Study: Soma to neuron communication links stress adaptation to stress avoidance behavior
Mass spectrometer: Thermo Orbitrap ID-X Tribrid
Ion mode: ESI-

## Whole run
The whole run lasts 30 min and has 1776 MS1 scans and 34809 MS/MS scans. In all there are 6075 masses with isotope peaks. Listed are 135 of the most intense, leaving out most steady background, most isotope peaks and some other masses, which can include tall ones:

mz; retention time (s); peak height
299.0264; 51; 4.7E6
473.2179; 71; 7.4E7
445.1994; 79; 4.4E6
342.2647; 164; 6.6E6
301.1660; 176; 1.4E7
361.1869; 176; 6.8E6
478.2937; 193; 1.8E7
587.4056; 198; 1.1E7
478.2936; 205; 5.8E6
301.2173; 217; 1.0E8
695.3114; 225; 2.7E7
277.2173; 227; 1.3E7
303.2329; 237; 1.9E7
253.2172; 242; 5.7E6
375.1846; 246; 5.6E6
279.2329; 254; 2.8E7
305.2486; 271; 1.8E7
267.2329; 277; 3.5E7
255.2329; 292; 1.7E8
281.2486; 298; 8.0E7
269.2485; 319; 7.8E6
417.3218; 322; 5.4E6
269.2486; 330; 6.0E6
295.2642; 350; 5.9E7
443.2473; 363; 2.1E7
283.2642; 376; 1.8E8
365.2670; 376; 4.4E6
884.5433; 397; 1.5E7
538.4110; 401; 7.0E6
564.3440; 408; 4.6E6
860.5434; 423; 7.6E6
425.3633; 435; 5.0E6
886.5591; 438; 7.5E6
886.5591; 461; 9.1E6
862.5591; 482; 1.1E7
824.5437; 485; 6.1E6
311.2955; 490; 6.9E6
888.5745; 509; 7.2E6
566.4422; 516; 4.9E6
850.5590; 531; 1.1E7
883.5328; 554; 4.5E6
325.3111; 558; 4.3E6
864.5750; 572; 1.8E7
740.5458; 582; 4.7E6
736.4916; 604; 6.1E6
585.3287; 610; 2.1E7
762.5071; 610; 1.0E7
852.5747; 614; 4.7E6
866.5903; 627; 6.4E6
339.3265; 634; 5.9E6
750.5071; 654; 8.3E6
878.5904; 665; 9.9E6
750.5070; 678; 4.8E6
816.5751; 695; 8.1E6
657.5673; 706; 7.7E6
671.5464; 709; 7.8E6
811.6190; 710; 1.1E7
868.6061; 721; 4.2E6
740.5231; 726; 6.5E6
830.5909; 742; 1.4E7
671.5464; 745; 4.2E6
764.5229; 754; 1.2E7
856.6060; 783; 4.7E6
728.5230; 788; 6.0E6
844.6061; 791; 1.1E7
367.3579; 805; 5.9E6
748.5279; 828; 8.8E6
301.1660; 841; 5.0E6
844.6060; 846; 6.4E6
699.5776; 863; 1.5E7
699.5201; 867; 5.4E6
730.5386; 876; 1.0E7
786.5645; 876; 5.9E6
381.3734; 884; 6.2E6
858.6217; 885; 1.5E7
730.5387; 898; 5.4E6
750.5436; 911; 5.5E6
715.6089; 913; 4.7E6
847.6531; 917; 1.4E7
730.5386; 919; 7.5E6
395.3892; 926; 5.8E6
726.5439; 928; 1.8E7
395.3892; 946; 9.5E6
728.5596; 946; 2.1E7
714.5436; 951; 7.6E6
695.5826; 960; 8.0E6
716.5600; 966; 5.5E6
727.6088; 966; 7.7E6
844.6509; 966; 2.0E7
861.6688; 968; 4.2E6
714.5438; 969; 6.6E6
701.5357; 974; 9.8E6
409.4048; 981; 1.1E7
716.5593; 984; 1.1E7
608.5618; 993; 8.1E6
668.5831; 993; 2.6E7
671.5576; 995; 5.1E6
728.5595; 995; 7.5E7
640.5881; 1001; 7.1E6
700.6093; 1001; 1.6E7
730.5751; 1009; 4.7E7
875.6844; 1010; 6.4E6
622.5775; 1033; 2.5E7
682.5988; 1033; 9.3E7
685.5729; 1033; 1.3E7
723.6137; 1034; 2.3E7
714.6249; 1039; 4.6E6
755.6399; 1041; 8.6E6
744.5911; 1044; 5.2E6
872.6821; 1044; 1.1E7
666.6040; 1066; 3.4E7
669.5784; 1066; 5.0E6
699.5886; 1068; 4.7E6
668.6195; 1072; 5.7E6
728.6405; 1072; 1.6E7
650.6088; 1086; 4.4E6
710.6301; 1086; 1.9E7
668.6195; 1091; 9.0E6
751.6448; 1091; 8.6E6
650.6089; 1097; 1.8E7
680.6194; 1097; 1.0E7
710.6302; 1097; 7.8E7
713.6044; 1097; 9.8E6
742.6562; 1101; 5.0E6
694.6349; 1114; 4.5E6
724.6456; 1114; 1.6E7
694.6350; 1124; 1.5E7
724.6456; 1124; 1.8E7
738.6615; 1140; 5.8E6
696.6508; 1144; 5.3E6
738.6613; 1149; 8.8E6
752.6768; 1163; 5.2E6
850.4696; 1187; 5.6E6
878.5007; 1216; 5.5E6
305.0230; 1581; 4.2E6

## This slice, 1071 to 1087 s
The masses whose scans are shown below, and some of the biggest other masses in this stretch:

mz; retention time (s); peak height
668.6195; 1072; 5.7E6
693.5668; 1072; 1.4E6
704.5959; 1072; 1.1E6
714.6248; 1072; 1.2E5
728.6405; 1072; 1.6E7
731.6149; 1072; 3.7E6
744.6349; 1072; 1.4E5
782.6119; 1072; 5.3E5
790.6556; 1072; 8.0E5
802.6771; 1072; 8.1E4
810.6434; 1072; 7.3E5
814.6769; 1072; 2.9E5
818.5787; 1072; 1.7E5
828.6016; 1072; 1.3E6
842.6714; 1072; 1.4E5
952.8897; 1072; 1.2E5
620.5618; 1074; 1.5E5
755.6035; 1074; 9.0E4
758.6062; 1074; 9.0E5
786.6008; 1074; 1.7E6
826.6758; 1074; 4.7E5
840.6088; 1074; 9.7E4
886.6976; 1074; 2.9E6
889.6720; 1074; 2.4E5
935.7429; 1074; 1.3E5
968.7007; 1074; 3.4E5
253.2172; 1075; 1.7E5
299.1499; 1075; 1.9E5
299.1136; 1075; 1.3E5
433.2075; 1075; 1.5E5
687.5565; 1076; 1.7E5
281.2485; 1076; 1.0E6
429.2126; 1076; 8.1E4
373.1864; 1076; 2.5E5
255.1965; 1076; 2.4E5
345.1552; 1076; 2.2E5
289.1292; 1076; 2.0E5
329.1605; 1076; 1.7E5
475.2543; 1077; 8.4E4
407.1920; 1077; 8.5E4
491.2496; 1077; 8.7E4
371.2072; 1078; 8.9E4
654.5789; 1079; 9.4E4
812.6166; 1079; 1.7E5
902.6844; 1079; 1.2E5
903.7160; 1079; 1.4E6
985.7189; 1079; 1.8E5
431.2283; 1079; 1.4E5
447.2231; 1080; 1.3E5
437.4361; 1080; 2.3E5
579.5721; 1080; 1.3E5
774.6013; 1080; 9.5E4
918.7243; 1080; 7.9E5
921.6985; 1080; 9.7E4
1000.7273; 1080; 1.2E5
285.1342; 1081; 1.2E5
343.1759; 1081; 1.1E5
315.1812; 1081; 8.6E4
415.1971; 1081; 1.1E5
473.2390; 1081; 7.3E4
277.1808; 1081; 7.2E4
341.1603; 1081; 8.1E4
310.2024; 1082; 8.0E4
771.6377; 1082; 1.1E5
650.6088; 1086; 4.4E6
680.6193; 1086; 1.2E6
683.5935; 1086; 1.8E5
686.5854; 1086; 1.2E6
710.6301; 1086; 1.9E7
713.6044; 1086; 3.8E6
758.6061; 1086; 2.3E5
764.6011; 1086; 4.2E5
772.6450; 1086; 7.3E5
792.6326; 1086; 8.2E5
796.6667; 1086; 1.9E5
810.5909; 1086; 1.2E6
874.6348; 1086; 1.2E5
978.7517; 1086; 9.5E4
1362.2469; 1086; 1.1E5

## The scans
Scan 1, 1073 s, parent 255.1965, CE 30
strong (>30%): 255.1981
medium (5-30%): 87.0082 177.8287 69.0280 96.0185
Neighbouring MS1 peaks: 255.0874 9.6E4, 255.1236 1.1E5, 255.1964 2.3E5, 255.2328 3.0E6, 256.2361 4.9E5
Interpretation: Tentative composition C15H27O3-. The spectrum may be mixed.

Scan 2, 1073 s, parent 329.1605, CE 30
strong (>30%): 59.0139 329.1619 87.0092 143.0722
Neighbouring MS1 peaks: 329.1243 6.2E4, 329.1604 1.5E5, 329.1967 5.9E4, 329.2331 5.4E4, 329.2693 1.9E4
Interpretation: Tentative composition C16H25O7-. A better scan would help confirm this. The spectrum may be mixed.
Fragment ions: 329.1619 C16H25O7- precursor | 143.0722 C7H11O3- | 87.0092 C3H3O3- | 59.0139 C2H3O2-

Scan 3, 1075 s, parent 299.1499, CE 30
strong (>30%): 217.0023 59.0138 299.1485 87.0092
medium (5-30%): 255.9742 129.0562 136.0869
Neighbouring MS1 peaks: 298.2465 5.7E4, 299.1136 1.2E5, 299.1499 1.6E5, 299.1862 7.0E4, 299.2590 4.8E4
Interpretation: Ion formula C15H23O6-; adduct and structure open. Another ion of the same compound would help confirm this. The spectrum may be mixed.
Fragment ions: 299.1485 C15H23O6- precursor | 129.0562 C6H9O3- | 87.0092 C3H3O3- | 59.0138 C2H3O2-

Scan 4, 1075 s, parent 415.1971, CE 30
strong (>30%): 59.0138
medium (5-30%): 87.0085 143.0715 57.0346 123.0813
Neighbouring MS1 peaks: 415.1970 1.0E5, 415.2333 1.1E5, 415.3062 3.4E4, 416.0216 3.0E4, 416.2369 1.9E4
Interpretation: Tentative composition C20H31O9-. The spectrum may be mixed.
Fragment ions: 143.0715 C7H11O3- | 123.0813 C8H11O- | 87.0085 C3H3O3- | 59.0138 C2H3O2- | 57.0346 C3H5O-

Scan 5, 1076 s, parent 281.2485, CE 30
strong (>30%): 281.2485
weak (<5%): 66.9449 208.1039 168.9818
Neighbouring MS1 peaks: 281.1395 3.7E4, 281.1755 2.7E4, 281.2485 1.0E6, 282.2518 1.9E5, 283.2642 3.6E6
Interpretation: Tentative composition C18H33O2-. A better scan would help confirm this.

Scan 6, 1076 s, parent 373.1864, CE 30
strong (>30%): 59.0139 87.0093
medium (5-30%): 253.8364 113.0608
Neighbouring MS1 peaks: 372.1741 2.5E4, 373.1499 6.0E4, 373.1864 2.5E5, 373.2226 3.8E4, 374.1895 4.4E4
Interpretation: Ion formula C18H29O8-; adduct and structure open.
Fragment ions: 113.0608 C6H9O2- | 87.0093 C3H3O3- | 59.0139 C2H3O2-

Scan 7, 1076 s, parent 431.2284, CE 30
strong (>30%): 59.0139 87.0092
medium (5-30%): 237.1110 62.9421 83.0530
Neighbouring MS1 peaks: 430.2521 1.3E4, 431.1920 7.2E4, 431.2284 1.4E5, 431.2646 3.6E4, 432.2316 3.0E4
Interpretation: Tentative composition C21H35O9-.
Fragment ions: 87.0092 C3H3O3- | 59.0139 C2H3O2-

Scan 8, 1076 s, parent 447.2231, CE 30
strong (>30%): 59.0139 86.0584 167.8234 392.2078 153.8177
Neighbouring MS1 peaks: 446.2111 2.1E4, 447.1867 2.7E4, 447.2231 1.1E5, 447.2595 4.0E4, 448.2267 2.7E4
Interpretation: Tentative composition C21H35O10-. A better scan would help confirm this.

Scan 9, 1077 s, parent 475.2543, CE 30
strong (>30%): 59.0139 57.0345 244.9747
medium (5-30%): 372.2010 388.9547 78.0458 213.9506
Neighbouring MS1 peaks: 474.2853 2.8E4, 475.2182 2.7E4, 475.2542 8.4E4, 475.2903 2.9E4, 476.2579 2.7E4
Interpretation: Ion formula C23H39O10-; adduct and structure open. Another ion of the same compound would help confirm this.
Fragment ions: 59.0139 C2H3O2- | 57.0345 C3H5O-

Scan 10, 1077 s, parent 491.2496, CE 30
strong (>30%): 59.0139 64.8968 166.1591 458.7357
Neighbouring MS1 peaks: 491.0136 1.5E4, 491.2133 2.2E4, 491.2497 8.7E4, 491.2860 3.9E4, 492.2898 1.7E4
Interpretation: Tentative composition C23H39O11-. Another ion of the same compound would help confirm this. Some main peaks are unassigned, so the spectrum may be mixed. The spectrum may be mixed.

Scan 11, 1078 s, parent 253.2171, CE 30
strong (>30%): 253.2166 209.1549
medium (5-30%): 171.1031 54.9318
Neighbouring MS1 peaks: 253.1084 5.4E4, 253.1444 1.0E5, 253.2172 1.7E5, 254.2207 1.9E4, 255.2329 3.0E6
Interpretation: Ion formula C16H29O2-; adduct and structure open. Possibly formed in the source.
Fragment ions: 253.2166 C16H29O2- precursor | 209.1549 C13H21O2-

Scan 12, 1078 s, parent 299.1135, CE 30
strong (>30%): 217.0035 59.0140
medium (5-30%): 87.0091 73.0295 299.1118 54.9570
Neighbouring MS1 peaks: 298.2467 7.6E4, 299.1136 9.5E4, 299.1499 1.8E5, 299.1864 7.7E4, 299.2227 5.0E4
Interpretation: Tentative composition C14H19O7-. A better scan would help confirm this. The spectrum may be mixed.
Fragment ions: 299.1118 C14H19O7- precursor | 87.0091 C3H3O3- | 73.0295 C3H5O2- | 59.0140 C2H3O2-

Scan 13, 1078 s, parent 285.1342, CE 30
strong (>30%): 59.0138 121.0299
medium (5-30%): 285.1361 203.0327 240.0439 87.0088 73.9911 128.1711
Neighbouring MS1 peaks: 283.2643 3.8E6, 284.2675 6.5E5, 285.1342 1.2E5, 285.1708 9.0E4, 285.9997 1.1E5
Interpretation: Tentative composition C14H21O6-. The spectrum may be mixed.
Fragment ions: 285.1361 C14H21O6- precursor | 121.0299 C7H5O2- | 87.0088 C3H3O3- | 59.0138 C2H3O2-

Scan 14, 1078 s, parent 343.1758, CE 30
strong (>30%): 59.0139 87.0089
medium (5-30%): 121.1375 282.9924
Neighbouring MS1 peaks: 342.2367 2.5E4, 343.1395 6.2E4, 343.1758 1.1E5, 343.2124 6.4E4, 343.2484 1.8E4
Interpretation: Ion formula C17H27O7-; adduct and structure open.
Fragment ions: 87.0089 C3H3O3- | 59.0139 C2H3O2-

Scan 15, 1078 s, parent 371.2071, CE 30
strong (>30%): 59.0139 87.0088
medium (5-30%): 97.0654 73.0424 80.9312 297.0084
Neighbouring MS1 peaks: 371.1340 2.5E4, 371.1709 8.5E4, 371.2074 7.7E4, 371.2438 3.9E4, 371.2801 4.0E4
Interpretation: Tentative composition C19H31O7-. The spectrum may be mixed.
Fragment ions: 97.0654 C6H9O- | 87.0088 C3H3O3- | 59.0139 C2H3O2-

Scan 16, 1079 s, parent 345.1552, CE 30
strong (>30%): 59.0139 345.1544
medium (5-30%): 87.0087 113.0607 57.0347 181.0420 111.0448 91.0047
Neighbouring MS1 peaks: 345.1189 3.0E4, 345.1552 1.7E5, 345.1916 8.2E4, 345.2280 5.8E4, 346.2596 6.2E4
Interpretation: Ion formula C16H25O8-; adduct and structure open.
Fragment ions: 345.1544 C16H25O8- precursor | 113.0607 C6H9O2- | 111.0448 C6H7O2- | 87.0087 C3H3O3- | 59.0139 C2H3O2- | 57.0347 C3H5O-

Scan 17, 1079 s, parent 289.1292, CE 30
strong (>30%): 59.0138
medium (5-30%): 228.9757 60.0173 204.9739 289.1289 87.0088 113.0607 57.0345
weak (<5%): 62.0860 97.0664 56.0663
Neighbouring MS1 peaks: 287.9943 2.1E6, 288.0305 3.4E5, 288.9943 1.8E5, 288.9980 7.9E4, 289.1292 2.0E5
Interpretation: Tentative composition C13H21O7-. A better scan would help confirm this. The spectrum may be mixed.
Fragment ions: 289.1289 C13H21O7- precursor | 113.0607 C6H9O2- | 97.0664 C6H9O- | 87.0088 C3H3O3- | 59.0138 C2H3O2- | 57.0345 C3H5O-

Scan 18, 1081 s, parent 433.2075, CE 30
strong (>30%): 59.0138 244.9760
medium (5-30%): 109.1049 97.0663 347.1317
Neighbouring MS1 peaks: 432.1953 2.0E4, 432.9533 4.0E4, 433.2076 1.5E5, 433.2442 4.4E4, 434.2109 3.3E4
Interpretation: Ion formula C20H33O10-; adduct and structure open.
Fragment ions: 97.0663 C6H9O- | 59.0138 C2H3O2-

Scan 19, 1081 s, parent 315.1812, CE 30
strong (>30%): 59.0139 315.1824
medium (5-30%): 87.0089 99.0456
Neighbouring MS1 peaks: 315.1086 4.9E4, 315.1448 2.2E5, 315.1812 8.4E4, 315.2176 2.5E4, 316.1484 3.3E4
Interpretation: Ion formula C16H27O6-; adduct and structure open.
Fragment ions: 315.1824 C16H27O6- precursor | 99.0456 C5H7O2- | 87.0089 C3H3O3- | 59.0139 C2H3O2-

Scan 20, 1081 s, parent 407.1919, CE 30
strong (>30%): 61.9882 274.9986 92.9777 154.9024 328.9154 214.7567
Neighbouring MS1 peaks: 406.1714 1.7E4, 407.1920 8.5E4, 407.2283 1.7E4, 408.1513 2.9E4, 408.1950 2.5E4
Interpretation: Tentative composition C18H31O10-. A better scan would help confirm this. Some main peaks are unassigned, so the spectrum may be mixed.

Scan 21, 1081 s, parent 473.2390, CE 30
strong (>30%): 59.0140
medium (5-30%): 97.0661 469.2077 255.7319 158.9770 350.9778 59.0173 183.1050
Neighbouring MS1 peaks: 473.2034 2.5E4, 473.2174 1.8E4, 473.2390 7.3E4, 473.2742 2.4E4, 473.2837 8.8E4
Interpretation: Tentative composition C23H37O10-. Another ion of the same compound would help confirm this. The spectrum may be mixed.
Fragment ions: 97.0661 C6H9O- | 59.0140 C2H3O2-

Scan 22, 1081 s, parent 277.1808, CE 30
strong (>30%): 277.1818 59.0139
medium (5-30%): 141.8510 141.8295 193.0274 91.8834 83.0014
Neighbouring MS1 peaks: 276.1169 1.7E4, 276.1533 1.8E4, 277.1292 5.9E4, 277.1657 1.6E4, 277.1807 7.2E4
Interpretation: Tentative composition C17H25O3-. A better scan would help confirm this. The spectrum may be mixed.

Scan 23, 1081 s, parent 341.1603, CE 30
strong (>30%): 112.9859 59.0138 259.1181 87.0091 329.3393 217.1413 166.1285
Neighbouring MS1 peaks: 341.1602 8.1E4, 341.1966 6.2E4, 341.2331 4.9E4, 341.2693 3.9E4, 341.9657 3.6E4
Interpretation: Tentative composition C17H25O7-. A better scan would help confirm this. The spectrum may be mixed.

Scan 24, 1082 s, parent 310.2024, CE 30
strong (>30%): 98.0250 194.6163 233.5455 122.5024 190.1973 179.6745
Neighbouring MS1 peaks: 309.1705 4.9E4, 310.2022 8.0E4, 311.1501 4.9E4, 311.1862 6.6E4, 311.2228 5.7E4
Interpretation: Tentative composition C17H28NO4-. Another ion of the same compound would help confirm this. Some main peaks are unassigned, so the spectrum may be mixed.

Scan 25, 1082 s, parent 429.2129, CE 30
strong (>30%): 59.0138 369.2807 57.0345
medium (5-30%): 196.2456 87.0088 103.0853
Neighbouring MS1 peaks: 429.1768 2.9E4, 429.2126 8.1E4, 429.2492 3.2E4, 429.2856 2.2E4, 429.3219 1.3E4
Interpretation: Tentative composition C21H33O9-. A better scan would help confirm this. The spectrum may be mixed.
Fragment ions: 87.0088 C3H3O3- | 59.0138 C2H3O2- | 57.0345 C3H5O-

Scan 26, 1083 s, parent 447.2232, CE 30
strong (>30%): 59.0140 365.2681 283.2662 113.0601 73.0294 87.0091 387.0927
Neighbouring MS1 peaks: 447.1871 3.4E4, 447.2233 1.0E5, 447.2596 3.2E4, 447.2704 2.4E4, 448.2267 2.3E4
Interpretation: Ion formula C21H35O10-; adduct and structure open.
Fragment ions: 113.0601 C6H9O2- | 87.0091 C3H3O3- | 73.0294 C3H5O2- | 59.0140 C2H3O2-

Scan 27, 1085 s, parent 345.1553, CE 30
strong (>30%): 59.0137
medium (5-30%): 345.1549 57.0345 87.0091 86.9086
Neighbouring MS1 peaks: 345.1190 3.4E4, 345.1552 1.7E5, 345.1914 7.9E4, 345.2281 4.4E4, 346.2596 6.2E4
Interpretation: Ion formula C16H25O8-; adduct and structure open.
Fragment ions: 345.1549 C16H25O8- precursor | 87.0091 C3H3O3- | 59.0137 C2H3O2- | 57.0345 C3H5O-

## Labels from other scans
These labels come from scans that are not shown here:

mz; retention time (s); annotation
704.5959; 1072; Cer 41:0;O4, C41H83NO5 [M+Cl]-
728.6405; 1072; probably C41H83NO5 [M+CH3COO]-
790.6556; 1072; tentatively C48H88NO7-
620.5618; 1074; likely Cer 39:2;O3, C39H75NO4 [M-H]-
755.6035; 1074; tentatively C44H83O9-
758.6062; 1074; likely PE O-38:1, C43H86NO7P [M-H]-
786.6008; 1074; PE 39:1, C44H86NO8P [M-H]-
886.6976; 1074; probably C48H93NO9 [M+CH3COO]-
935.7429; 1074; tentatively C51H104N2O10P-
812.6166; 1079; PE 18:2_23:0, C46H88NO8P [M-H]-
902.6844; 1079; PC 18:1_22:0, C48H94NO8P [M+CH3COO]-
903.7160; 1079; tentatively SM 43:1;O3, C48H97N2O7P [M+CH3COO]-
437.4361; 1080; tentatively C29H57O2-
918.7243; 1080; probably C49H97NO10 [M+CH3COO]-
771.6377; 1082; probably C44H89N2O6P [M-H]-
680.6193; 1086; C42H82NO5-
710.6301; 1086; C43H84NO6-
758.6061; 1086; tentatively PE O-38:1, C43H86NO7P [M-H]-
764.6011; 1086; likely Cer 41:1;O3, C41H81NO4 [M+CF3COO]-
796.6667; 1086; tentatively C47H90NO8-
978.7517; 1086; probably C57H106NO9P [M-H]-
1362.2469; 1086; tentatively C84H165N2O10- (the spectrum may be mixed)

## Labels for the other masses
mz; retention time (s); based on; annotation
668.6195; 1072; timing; probably [M-H]- of the molecule that gives 704.5959 (Cer 41:0;O4)
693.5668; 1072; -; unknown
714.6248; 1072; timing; probably [M+HCOO]- of the molecule that gives 704.5959 (Cer 41:0;O4)
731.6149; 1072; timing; probably [M+NO3]- of the molecule that gives 704.5959 (Cer 41:0;O4)
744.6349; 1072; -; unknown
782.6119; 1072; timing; probably [M+CF3COO]- of the molecule that gives 704.5959 (Cer 41:0;O4)
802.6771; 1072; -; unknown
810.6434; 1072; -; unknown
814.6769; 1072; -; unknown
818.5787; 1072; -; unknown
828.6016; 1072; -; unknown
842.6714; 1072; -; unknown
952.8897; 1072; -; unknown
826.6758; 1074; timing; probably [M-H]- of the molecule that gives 886.6976 (C48H93NO9)
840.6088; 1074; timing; probably [M-H+CH3COONa]- of the molecule that gives 758.6062 (likely PE O-38:1)
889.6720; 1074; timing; probably [M+NO3]- of the molecule that gives 886.6976 (C48H93NO9)
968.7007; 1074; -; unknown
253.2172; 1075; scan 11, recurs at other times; C16H29O2- (perhaps background, or a peak's tail)
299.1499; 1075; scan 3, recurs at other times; probably C15H23O6- (the spectrum may be mixed) (perhaps background, or a peak's tail)
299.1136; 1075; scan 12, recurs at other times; tentatively C14H19O7- (the spectrum may be mixed) (perhaps background, or a peak's tail)
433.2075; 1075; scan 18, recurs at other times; C20H33O10- (perhaps background, or a peak's tail)
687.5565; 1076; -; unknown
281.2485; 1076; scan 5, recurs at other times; tentatively C18H33O2- (perhaps background, or a peak's tail)
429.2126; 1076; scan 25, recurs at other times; tentatively C21H33O9- (the spectrum may be mixed) (perhaps background, or a peak's tail)
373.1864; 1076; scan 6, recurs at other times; C18H29O8- (perhaps background, or a peak's tail)
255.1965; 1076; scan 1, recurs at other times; tentatively C15H27O3- (the spectrum may be mixed) (perhaps background, or a peak's tail)
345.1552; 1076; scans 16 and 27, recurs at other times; C16H25O8- (perhaps background, or a peak's tail)
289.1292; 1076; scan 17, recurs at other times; tentatively C13H21O7- (the spectrum may be mixed) (perhaps background, or a peak's tail)
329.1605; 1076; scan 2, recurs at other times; tentatively C16H25O7- (the spectrum may be mixed) (perhaps background, or a peak's tail)
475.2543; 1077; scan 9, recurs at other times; probably C23H39O10- (perhaps background, or a peak's tail)
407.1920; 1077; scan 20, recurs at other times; tentatively C18H31O10- (the spectrum may be mixed) (perhaps background, or a peak's tail)
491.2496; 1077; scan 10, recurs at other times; tentatively C23H39O11- (the spectrum may be mixed) (perhaps background, or a peak's tail)
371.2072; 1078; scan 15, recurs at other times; tentatively C19H31O7- (the spectrum may be mixed) (perhaps background, or a peak's tail)
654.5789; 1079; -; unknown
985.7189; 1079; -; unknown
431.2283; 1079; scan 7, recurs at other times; tentatively C21H35O9- (perhaps background, or a peak's tail)
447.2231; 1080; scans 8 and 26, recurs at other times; tentatively C21H35O10- (perhaps background, or a peak's tail)
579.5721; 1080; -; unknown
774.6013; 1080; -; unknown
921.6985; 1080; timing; probably [M+NO3]- of the molecule that gives 918.7243 (C49H97NO10)
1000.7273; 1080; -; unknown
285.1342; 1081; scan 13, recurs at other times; tentatively C14H21O6- (the spectrum may be mixed) (perhaps background, or a peak's tail)
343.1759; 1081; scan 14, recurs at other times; C17H27O7- (perhaps background, or a peak's tail)
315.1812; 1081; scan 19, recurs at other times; C16H27O6- (perhaps background, or a peak's tail)
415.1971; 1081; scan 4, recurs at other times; tentatively C20H31O9- (the spectrum may be mixed) (perhaps background, or a peak's tail)
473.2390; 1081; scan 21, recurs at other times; tentatively C23H37O10- (the spectrum may be mixed) (perhaps background, or a peak's tail)
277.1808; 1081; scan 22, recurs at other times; tentatively C17H25O3- (the spectrum may be mixed) (perhaps background, or a peak's tail)
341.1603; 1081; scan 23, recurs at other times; tentatively C17H25O7- (the spectrum may be mixed) (perhaps background, or a peak's tail)
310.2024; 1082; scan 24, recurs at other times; tentatively C17H28NO4- (the spectrum may be mixed) (perhaps background, or a peak's tail)
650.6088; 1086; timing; probably [M-H]- of the molecule that gives 764.6011 (likely Cer 41:1;O3)
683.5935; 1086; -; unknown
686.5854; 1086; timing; probably [M+Cl]- of the molecule that gives 764.6011 (likely Cer 41:1;O3)
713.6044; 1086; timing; probably [M+NO3]- of the molecule that gives 764.6011 (likely Cer 41:1;O3)
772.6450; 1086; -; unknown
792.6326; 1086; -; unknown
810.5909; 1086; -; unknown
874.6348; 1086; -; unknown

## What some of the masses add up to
- At 1072 s, 5 masses probably come from one molecule, Cer 41:0;O4 (C41H83NO5): 704.5959 [M+Cl]-, 668.6195 [M-H]-, 714.6248 [M+HCOO]-, 731.6149 [M+NO3]- and 782.6119 [M+CF3COO]-.
- At 1074 s, 2 masses probably come from one molecule, likely PE O-38:1 (C43H86NO7P): 758.6062 [M-H]- and 840.6088 [M-H+CH3COONa]-.
- At 1074 s, 3 masses probably come from one molecule, C48H93NO9: 886.6976 [M+CH3COO]-, 826.6758 [M-H]- and 889.6720 [M+NO3]-.
- At 1080 s, 2 masses probably come from one molecule, C49H97NO10: 918.7243 [M+CH3COO]- and 921.6985 [M+NO3]-.
- At 1086 s, 4 masses probably come from one molecule, likely Cer 41:1;O3 (C41H81NO4): 764.6011 [M+CF3COO]-, 650.6088 [M-H]-, 686.5854 [M+Cl]- and 713.6044 [M+NO3]-.